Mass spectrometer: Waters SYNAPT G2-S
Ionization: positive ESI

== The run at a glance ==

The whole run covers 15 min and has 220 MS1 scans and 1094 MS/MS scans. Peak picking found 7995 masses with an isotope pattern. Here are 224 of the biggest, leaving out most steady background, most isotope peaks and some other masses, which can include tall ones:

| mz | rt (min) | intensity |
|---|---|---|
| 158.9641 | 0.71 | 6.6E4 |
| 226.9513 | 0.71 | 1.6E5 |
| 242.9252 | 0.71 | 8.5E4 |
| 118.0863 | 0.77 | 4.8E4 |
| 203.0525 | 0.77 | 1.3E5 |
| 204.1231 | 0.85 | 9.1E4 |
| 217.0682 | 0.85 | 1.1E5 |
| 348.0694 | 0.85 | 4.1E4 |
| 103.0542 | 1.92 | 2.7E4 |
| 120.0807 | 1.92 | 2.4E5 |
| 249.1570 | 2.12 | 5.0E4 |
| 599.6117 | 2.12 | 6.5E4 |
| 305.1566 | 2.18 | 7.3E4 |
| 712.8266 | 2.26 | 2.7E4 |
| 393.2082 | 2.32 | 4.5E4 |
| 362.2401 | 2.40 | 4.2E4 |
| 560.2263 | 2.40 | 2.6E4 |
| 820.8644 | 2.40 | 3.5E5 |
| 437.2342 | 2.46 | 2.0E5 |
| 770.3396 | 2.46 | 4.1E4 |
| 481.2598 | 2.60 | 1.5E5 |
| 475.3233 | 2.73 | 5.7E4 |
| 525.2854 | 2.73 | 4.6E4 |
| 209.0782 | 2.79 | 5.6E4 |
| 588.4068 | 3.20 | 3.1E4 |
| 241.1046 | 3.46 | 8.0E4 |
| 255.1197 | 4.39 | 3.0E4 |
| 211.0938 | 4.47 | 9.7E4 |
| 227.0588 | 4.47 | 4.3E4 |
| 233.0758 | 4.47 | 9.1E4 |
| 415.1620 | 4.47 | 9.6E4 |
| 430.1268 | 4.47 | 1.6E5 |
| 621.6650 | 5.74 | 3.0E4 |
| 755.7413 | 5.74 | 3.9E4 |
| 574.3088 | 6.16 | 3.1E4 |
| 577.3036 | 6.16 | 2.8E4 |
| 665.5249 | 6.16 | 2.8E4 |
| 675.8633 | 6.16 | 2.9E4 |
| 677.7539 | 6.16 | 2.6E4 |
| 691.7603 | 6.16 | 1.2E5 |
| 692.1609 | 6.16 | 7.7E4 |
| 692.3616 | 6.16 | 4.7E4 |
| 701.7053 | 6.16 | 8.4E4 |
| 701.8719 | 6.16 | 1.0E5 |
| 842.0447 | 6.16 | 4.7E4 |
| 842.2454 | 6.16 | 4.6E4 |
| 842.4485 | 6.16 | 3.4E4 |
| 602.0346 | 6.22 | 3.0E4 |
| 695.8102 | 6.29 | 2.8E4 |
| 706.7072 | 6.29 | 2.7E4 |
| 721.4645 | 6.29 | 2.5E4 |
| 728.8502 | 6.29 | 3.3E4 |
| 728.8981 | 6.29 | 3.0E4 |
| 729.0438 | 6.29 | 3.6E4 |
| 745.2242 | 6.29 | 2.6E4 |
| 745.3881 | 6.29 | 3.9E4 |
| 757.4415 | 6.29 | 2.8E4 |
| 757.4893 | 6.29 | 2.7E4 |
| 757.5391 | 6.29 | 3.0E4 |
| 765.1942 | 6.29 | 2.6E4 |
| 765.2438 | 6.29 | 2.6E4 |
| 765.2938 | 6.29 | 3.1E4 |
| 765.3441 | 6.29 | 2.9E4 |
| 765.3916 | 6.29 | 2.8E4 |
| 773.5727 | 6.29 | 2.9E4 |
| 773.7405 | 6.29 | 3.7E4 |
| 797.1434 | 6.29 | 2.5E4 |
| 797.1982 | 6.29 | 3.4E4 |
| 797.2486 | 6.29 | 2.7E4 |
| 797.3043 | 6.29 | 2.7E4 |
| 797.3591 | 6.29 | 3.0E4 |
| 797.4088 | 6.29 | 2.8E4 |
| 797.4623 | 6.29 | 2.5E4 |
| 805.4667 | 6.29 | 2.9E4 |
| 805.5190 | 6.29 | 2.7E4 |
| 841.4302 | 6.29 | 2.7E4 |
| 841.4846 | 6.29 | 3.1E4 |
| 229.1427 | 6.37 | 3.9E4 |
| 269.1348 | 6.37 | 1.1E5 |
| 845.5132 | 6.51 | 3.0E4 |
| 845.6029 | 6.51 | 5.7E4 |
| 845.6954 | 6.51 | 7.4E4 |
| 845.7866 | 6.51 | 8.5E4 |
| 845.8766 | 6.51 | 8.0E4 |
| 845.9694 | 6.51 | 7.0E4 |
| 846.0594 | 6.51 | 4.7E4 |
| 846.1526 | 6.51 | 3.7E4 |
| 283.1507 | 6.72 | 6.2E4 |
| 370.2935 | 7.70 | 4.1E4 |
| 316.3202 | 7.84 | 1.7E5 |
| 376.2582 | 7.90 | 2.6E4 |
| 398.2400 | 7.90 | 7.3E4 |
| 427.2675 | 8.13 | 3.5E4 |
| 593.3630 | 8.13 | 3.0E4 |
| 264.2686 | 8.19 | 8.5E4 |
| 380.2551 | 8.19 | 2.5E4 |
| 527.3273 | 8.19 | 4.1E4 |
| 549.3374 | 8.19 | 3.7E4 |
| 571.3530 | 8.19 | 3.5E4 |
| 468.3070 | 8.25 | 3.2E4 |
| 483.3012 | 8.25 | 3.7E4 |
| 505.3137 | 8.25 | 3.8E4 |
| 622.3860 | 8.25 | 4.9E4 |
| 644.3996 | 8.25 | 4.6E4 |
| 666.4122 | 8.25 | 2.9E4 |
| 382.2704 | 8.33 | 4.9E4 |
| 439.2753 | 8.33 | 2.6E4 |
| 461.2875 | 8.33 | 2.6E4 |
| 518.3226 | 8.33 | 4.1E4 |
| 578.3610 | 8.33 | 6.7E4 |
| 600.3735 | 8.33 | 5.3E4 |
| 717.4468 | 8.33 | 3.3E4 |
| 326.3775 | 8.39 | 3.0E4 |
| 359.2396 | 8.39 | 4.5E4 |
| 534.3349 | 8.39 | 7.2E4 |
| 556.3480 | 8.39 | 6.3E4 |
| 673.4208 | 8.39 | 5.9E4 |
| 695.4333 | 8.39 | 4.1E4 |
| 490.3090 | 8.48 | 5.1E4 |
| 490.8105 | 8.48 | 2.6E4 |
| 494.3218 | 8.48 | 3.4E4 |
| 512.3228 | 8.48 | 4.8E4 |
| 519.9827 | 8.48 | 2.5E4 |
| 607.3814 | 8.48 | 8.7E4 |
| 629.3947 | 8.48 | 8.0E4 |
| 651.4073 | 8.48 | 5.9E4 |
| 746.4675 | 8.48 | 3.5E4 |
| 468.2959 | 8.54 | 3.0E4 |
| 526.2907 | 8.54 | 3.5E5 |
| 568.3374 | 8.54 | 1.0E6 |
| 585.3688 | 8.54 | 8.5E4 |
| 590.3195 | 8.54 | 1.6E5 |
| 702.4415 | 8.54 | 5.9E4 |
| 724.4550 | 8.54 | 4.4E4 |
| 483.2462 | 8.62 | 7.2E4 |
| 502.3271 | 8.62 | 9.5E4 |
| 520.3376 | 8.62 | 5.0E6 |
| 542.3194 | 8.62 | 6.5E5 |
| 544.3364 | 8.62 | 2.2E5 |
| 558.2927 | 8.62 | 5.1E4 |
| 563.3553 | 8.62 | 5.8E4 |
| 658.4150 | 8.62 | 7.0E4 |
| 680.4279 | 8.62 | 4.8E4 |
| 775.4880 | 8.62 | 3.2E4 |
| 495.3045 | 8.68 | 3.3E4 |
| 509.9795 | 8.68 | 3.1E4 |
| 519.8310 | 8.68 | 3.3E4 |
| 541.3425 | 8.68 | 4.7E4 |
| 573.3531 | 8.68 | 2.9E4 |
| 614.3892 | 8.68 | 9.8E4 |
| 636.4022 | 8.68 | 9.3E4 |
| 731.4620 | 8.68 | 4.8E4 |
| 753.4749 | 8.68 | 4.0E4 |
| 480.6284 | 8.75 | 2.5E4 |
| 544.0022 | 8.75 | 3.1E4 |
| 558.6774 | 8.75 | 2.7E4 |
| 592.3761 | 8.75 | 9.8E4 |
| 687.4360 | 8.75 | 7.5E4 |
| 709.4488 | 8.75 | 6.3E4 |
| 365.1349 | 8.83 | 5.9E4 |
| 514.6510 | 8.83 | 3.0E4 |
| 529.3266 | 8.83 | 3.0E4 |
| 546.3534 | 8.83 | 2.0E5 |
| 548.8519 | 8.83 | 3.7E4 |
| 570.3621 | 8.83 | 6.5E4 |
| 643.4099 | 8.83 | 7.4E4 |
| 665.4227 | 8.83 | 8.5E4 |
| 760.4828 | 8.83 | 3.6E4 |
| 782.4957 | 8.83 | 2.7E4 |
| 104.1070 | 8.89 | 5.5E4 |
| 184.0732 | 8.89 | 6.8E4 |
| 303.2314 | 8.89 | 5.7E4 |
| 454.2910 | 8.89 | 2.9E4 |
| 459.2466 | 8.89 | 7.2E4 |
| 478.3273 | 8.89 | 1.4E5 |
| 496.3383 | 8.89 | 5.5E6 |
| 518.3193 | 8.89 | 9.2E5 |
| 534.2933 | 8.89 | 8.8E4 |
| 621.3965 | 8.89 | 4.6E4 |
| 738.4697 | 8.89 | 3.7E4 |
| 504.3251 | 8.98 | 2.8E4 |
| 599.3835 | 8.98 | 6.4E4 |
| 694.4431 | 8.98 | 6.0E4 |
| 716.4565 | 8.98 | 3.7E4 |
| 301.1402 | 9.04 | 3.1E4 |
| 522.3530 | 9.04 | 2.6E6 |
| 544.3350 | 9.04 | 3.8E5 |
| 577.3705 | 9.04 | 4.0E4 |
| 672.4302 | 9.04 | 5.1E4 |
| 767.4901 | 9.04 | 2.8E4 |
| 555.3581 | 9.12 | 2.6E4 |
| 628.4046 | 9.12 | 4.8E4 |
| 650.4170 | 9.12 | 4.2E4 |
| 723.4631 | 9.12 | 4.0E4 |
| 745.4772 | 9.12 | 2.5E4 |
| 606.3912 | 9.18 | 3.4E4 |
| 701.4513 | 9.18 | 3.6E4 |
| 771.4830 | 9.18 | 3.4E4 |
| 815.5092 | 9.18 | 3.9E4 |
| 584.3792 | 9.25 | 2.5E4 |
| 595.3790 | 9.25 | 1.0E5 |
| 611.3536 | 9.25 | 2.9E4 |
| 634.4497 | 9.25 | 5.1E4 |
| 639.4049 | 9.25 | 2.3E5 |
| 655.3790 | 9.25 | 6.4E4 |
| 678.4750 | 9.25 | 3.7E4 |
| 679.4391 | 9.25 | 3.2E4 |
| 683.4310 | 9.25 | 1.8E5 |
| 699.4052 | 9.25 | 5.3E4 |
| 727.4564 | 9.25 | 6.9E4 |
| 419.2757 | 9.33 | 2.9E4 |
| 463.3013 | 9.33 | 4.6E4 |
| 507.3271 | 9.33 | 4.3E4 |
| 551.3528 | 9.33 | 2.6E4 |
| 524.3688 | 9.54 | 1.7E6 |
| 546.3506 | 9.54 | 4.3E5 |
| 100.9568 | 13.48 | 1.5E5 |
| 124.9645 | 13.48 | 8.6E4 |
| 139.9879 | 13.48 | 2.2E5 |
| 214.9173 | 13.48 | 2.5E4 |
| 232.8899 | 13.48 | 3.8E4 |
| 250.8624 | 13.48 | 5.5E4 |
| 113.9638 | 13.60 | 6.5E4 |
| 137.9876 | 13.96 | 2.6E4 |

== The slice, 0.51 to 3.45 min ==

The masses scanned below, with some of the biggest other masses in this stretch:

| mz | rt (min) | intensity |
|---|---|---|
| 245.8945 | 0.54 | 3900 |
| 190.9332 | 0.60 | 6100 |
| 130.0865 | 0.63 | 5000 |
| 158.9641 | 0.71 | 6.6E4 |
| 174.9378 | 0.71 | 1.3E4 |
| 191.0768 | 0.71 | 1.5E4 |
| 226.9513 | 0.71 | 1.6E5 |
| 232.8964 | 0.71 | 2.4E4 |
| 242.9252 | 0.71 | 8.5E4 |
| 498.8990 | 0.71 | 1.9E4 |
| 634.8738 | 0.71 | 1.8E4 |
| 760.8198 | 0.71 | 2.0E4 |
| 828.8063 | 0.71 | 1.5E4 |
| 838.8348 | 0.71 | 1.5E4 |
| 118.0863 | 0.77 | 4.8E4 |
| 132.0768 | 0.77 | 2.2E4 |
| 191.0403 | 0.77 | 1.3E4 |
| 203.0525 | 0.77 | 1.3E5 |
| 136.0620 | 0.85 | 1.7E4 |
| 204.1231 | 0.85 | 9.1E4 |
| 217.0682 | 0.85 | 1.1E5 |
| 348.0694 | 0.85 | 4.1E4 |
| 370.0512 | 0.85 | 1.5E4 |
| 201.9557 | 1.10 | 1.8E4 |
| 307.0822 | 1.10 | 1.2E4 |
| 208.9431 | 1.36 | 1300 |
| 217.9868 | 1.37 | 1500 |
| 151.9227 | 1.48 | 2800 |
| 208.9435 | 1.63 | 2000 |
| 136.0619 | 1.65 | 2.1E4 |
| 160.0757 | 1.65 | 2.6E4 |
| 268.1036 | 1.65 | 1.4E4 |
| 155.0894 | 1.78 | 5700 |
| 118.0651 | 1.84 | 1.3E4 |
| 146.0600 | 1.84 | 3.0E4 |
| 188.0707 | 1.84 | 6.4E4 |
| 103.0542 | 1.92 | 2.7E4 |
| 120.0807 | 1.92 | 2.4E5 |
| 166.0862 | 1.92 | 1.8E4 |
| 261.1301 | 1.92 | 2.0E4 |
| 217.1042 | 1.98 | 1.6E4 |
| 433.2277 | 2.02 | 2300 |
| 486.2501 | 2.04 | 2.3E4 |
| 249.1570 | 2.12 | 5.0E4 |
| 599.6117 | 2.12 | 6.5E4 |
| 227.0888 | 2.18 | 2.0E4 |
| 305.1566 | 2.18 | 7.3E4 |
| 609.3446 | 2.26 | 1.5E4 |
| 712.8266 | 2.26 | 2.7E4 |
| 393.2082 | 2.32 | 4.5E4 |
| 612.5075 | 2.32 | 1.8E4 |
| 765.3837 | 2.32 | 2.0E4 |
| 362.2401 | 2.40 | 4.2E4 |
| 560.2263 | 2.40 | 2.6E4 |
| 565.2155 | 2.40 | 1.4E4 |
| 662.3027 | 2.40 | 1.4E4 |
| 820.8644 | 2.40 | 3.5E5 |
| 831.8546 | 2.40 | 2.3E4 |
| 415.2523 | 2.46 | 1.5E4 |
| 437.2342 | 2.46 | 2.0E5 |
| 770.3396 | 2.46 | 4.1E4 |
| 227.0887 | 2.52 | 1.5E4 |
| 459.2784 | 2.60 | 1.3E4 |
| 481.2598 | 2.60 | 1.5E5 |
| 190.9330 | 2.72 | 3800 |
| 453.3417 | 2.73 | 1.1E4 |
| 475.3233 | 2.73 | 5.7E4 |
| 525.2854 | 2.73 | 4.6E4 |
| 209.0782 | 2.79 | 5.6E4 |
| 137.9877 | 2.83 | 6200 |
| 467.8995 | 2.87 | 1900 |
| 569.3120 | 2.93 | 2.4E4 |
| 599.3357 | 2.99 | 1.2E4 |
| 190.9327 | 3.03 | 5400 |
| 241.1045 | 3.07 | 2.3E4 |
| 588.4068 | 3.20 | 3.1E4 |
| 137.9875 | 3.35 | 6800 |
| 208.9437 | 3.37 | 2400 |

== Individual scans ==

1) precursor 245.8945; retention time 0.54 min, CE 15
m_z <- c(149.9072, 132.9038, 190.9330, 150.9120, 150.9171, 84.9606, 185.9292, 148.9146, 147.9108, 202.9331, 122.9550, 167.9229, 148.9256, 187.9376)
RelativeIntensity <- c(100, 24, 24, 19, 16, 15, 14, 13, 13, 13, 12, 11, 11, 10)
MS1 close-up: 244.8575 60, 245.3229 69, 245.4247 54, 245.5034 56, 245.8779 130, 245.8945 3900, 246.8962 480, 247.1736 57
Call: Likely inorganic or metal-containing ion. This scan alone may not settle the call.

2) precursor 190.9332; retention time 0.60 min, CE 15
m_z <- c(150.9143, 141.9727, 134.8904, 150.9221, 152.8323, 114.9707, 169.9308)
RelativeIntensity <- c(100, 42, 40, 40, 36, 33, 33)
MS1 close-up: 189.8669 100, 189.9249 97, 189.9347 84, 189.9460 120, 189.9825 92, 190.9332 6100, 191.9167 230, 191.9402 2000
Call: Likely inorganic or metal-containing ion. This scan alone may not settle the call.

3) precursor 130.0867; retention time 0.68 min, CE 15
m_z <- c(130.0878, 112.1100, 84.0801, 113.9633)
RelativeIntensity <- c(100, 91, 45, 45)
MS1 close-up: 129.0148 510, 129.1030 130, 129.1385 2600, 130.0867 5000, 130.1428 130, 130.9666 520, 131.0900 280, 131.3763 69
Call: Ion formula probably C6H12NO2+.

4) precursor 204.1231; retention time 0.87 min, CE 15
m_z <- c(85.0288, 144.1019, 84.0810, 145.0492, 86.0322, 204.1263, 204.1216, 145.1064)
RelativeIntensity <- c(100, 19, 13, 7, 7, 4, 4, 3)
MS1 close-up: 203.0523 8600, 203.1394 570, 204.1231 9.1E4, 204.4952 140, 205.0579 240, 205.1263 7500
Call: C9H18NO4, seen as [M]+. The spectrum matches Acetylcarnitine, CC(=O)OC(CC(=O)O)C[N+](C)(C)C (MSI level 2).
Annotated peaks: 204.1216 C9H18NO4+ precursor; 145.0492 C6H9O4+ (loss of C3H9N); 144.1019 C7H14NO2+ (loss of C2H4O2); 85.0288 C4H5O2+ acylcarnitine marker

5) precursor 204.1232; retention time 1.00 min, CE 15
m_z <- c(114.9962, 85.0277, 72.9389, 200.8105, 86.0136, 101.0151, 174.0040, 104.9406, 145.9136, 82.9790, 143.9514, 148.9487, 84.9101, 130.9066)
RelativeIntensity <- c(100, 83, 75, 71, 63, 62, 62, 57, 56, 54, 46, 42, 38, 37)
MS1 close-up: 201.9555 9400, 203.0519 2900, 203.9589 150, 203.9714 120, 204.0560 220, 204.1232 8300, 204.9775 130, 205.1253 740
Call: Composition C9H18NO4+; not identified further. This scan alone may not settle the call. Much of the strong signal is not assigned to this ion.

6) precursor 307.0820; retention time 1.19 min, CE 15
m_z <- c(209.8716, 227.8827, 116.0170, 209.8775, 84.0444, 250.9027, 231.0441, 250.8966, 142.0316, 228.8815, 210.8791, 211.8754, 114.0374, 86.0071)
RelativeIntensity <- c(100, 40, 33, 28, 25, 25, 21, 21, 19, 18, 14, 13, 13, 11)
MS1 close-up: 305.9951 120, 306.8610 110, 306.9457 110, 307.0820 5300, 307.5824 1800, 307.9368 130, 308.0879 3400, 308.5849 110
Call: Likely multiply charged ion. Another ion of the same compound would help confirm this.

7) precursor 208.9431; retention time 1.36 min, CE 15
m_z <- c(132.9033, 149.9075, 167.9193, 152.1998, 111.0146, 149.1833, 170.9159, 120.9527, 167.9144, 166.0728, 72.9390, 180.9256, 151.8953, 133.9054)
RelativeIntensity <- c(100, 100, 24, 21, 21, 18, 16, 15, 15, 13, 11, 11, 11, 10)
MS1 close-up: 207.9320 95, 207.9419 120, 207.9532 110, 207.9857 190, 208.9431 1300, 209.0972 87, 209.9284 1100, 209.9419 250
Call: Likely inorganic or metal-containing ion. This scan alone may not settle the call.

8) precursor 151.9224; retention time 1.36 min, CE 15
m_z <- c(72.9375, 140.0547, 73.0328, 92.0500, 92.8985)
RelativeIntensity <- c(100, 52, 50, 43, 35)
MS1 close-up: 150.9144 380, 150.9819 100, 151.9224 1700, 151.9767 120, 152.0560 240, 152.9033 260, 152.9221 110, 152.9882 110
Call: Likely inorganic or metal-containing ion. This scan alone may not settle the call.

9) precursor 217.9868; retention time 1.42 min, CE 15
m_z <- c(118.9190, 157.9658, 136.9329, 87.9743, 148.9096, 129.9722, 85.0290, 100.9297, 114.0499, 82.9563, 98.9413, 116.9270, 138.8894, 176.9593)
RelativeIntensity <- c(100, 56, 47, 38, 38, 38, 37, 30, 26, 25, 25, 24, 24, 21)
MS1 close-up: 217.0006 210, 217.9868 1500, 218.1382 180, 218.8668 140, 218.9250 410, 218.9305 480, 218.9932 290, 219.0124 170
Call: Neutral losses: C2H4O2 to 157.9658.

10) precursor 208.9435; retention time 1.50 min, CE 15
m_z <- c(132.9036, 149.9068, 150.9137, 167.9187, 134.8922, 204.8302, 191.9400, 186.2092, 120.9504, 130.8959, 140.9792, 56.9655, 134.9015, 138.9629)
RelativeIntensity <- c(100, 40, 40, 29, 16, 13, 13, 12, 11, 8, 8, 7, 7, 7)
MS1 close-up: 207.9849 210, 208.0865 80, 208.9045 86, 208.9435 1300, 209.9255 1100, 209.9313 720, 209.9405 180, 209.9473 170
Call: Likely inorganic or metal-containing ion. This scan alone may not settle the call.

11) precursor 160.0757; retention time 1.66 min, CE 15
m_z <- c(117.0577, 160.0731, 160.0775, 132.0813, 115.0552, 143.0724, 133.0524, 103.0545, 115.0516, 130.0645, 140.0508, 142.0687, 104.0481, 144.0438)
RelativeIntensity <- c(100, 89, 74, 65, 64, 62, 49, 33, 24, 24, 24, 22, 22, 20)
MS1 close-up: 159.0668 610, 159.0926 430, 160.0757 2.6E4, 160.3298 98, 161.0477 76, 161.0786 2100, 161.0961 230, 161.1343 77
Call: Likely formula C10H9NO ([M+H]+, ion C10H10NO+).
Annotated peaks: 160.0775 C10H10NO+ precursor; 144.0438 C9H6NO+ (loss of CH4); 143.0724 C10H9N+•; 133.0524 C8H7NO+•; 132.0813 C9H10N+ (loss of CO); 130.0645 C9H8N+ (loss of CH2O); 117.0577 C8H7N+•; 115.0552 C9H7+ (loss of CH3NO); 103.0545 C8H7+ (loss of C2H3NO)

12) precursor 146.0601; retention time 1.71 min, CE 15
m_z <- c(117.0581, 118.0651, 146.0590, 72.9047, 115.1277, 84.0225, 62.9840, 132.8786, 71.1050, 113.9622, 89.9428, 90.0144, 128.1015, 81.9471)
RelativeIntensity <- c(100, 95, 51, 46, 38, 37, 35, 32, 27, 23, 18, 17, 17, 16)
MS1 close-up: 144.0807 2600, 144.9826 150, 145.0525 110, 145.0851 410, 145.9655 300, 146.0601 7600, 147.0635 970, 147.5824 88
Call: Ion formula probably C9H8NO+. Much of the strong signal is not assigned to this ion.

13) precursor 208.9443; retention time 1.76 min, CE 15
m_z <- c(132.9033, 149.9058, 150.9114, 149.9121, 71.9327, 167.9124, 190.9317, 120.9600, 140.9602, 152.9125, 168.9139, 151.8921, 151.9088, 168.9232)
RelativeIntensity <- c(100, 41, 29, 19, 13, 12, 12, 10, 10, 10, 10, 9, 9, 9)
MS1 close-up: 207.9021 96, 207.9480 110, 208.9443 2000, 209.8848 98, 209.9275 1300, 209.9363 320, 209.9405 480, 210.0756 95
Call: Likely inorganic or metal-containing ion. This scan alone may not settle the call.

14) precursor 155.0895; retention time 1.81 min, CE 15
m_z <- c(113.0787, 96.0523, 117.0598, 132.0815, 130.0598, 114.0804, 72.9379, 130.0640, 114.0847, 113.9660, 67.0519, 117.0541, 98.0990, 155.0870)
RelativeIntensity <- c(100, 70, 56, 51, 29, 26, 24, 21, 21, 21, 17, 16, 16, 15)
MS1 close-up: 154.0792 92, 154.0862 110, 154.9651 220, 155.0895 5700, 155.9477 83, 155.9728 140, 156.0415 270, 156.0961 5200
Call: Neutral losses: C2H2O to 113.0787.

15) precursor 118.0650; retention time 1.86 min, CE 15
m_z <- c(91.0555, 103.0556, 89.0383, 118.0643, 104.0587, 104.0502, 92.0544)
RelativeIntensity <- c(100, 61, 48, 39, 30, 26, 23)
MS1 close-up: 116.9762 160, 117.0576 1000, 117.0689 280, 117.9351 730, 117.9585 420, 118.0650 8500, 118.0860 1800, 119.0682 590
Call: Comes out with scan 12, whose fragments include this mass, so it may be a piece broken off in the ion source. Without that clue: Composition C8H8N+; not identified further.
Annotated peaks: 118.0643 C8H8N+ precursor; 104.0502 C7H6N+ (loss of CH2); 91.0555 C7H7+ (loss of HCN); 89.0383 C7H5+ (loss of CH3N)

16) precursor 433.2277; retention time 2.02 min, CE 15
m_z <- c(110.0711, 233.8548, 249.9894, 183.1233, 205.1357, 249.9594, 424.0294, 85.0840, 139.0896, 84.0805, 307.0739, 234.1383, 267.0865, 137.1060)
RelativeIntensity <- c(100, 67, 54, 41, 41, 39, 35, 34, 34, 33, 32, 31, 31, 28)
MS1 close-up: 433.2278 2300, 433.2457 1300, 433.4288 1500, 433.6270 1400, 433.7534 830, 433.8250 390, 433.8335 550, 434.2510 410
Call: Unassigned. The spectrum may be mixed.

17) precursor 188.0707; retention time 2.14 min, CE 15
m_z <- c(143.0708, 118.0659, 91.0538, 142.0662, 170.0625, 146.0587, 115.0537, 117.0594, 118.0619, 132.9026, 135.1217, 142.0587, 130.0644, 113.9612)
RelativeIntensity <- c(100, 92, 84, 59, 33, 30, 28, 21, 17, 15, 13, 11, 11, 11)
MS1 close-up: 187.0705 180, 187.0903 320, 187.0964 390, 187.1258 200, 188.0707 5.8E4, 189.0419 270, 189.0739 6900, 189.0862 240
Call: Composition C11H10NO2+; not identified further.
Annotated peaks: 142.0662 C10H8N+ (loss of CH2O2); 130.0644 C9H8N+ (loss of C2H2O2); 118.0659 C8H8N+ (loss of C3H2O2); 115.0537 C9H7+ (loss of C2H3NO2); 91.0538 C7H7+ (loss of C4H3NO2)

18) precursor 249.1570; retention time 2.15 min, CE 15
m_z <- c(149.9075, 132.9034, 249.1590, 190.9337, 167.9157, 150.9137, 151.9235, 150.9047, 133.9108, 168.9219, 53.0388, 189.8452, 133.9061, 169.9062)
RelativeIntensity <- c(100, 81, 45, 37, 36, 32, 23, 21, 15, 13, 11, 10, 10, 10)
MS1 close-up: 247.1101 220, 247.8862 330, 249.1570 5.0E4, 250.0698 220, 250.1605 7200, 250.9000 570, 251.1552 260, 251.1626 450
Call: No confident match or formula.

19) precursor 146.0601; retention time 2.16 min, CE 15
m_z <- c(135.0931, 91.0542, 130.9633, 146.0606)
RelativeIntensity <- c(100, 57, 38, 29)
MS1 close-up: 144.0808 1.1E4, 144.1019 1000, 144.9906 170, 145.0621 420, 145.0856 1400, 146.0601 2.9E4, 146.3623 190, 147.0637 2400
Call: Ion formula probably C9H8NO+.

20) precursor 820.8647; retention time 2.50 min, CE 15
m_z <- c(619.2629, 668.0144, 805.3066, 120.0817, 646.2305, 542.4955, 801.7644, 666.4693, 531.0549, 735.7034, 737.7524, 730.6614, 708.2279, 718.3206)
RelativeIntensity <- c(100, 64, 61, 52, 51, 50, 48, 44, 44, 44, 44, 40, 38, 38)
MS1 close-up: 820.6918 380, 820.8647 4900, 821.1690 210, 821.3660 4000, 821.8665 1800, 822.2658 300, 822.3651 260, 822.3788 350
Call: No annotation. The spectrum may be mixed.

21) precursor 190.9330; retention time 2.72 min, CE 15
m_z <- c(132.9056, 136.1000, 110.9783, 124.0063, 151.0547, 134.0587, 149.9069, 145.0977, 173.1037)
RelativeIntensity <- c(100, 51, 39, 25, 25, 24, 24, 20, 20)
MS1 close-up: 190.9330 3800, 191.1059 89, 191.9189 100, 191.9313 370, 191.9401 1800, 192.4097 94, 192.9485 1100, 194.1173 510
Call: Likely inorganic or metal-containing ion. This scan alone may not settle the call.

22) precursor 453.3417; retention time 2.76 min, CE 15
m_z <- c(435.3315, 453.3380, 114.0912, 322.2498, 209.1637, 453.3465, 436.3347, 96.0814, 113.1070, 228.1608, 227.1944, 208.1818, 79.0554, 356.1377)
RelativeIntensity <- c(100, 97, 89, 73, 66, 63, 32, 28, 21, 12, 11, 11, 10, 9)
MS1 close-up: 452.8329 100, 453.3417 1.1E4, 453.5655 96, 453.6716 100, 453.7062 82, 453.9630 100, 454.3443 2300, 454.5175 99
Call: Composition C24H45N4O4+; not identified further. Class: Lactams.
Annotated peaks: 453.3465 C24H45N4O4+ precursor; 435.3315 C24H43N4O3+ (loss of H2O); 322.2498 C18H32N3O2+; 228.1608 C12H22NO3+; 209.1637 C12H21N2O+; 208.1818 C12H22N3+; 114.0912 C6H12NO+; 113.1070 C6H13N2+; 96.0814 C6H10N+; 79.0554 C6H7+

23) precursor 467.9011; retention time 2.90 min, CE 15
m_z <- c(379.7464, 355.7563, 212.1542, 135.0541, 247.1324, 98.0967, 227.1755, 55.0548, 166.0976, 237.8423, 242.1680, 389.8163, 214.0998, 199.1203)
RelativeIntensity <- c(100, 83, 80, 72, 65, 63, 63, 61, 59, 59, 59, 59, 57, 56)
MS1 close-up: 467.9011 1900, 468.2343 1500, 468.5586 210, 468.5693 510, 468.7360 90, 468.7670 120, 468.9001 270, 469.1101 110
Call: No annotation. The spectrum may be mixed.

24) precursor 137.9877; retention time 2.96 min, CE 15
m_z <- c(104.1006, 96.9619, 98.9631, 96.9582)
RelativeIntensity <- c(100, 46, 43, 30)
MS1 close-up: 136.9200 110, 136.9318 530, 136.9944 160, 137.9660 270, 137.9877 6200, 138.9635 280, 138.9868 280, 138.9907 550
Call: Likely inorganic or metal-containing ion. This scan alone may not settle the call.

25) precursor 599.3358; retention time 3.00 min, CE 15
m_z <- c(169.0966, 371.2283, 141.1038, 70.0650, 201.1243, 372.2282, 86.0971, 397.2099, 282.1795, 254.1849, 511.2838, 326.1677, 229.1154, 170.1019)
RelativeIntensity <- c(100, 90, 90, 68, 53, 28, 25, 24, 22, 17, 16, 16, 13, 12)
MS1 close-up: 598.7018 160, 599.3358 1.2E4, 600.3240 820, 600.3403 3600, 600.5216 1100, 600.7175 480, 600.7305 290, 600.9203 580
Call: Likely formula C27H46N6O9 ([M+H]+, ion C27H47N6O9+). Class: Polypeptides.
Annotated peaks: 397.2099 C18H29N4O6+; 372.2282 C21H30N3O3+; 229.1154 C5H17N4O6+; 201.1243 C9H17N2O3+; 169.0966 C8H13N2O2+; 86.0971 C5H12N+; 70.0650 C4H8N+

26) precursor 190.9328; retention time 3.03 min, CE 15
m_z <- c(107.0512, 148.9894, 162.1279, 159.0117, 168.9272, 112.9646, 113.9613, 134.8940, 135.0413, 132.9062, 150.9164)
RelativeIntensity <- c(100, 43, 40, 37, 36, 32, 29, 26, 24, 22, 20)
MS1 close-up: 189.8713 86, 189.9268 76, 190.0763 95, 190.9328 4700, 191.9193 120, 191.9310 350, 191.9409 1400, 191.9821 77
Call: Likely inorganic or metal-containing ion. This scan alone may not settle the call.

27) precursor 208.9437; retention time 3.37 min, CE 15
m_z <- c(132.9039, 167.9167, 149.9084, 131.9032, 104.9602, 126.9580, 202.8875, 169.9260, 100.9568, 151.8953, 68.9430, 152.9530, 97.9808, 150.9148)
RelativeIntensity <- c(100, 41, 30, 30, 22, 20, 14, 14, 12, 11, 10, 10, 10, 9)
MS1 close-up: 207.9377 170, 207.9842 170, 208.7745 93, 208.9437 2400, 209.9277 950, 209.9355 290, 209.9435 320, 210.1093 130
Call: Likely inorganic or metal-containing ion. This scan alone may not settle the call.

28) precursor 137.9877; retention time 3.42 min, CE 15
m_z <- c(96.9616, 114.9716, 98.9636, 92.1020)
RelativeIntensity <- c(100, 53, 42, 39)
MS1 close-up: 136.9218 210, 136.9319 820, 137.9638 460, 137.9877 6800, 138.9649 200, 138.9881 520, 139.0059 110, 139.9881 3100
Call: Likely inorganic or metal-containing ion. This scan alone may not settle the call.

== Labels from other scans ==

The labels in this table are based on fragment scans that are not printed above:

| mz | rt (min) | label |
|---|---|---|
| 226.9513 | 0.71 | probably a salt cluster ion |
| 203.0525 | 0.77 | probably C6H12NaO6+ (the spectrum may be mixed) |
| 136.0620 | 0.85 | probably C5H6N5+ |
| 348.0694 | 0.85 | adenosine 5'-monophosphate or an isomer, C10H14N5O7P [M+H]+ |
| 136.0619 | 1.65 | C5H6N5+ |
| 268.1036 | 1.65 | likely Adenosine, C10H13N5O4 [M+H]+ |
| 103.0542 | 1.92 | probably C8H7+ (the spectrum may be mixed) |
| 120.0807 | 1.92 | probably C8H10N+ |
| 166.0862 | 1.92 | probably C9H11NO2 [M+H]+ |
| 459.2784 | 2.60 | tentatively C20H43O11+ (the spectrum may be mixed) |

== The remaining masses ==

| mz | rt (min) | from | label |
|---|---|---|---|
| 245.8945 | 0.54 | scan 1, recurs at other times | probably an inorganic or metal-containing ion (perhaps background, or a peak's tail) |
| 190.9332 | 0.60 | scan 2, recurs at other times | probably an inorganic or metal-containing ion (perhaps background, or a peak's tail) |
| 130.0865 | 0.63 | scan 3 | tentatively C6H12NO2+ |
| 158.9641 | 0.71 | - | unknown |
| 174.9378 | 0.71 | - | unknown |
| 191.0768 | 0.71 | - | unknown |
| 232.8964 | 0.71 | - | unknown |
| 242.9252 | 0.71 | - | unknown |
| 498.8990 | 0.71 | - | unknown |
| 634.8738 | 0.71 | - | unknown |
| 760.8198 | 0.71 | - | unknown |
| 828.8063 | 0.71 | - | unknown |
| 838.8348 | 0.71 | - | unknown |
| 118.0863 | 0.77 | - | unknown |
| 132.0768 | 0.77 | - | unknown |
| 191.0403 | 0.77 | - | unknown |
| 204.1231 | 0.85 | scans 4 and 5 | putatively Acetylcarnitine, C9H18NO4 [M]+ |
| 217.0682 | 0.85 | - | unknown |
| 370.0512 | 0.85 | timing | probably [M+Na]+ of the molecule that gives 348.0694 (adenosine 5'-monophosphate or an isomer) |
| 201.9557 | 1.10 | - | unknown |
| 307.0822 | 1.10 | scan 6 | probably a multiply charged ion |
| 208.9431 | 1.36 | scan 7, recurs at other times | probably an inorganic or metal-containing ion (perhaps background, or a peak's tail) |
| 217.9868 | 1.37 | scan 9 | unknown |
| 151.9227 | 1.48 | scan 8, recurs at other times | probably an inorganic or metal-containing ion (perhaps background, or a peak's tail) |
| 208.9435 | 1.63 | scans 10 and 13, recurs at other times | probably an inorganic or metal-containing ion (perhaps background, or a peak's tail) |
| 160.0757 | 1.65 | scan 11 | probably C10H9NO [M+H]+ |
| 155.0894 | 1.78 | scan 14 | unknown |
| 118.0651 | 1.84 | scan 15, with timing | C8H8N+, probably an in-source fragment of the molecule that gives 188.0707 (C11H10NO2+) |
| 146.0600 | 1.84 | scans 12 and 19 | tentatively C9H8NO+ (the spectrum may be mixed) |
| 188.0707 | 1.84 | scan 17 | C11H10NO2+ |
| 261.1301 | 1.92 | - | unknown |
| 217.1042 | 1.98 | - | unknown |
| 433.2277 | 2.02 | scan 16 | unknown |
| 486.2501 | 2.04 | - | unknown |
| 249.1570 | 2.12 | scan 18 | unknown |
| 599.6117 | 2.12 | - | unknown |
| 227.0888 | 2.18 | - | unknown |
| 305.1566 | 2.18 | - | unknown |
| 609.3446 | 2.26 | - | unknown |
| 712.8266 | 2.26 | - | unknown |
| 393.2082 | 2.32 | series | likely an ethoxylated polymer, in a series 44.026 Da apart in neutral mass |
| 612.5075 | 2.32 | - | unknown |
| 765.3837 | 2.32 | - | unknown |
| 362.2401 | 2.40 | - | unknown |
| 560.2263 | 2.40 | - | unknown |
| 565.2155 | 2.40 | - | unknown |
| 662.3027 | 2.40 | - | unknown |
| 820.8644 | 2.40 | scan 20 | unknown |
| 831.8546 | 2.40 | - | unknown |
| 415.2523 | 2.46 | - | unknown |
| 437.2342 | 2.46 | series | likely an ethoxylated polymer, in a series 44.026 Da apart in neutral mass |
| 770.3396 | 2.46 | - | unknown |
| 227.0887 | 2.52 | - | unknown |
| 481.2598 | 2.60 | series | likely an ethoxylated polymer, in a series 44.026 Da apart in neutral mass |
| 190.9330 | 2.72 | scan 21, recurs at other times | probably an inorganic or metal-containing ion (perhaps background, or a peak's tail) |
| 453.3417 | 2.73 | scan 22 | C24H45N4O4+ |
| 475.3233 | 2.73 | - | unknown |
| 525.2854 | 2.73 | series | likely an ethoxylated polymer, in a series 44.026 Da apart in neutral mass |
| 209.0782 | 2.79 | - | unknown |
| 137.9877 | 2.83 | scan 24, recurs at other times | probably an inorganic or metal-containing ion (perhaps background, or a peak's tail) |
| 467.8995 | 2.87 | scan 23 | unknown |
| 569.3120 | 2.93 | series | likely an ethoxylated polymer, in a series 44.026 Da apart in neutral mass |
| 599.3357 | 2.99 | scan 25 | probably C27H46N6O9 [M+H]+ |
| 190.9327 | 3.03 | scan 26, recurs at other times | probably an inorganic or metal-containing ion (perhaps background, or a peak's tail) |
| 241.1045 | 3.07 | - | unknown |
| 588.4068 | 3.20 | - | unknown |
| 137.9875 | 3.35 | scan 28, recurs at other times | probably an inorganic or metal-containing ion (perhaps background, or a peak's tail) |
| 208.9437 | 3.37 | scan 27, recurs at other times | probably an inorganic or metal-containing ion (perhaps background, or a peak's tail) |

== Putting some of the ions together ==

- At 0.85 min, 2 masses probably come from one molecule, adenosine 5'-monophosphate or an isomer (C10H14N5O7P): 348.0694 [M+H]+ and 370.0512 [M+Na]+.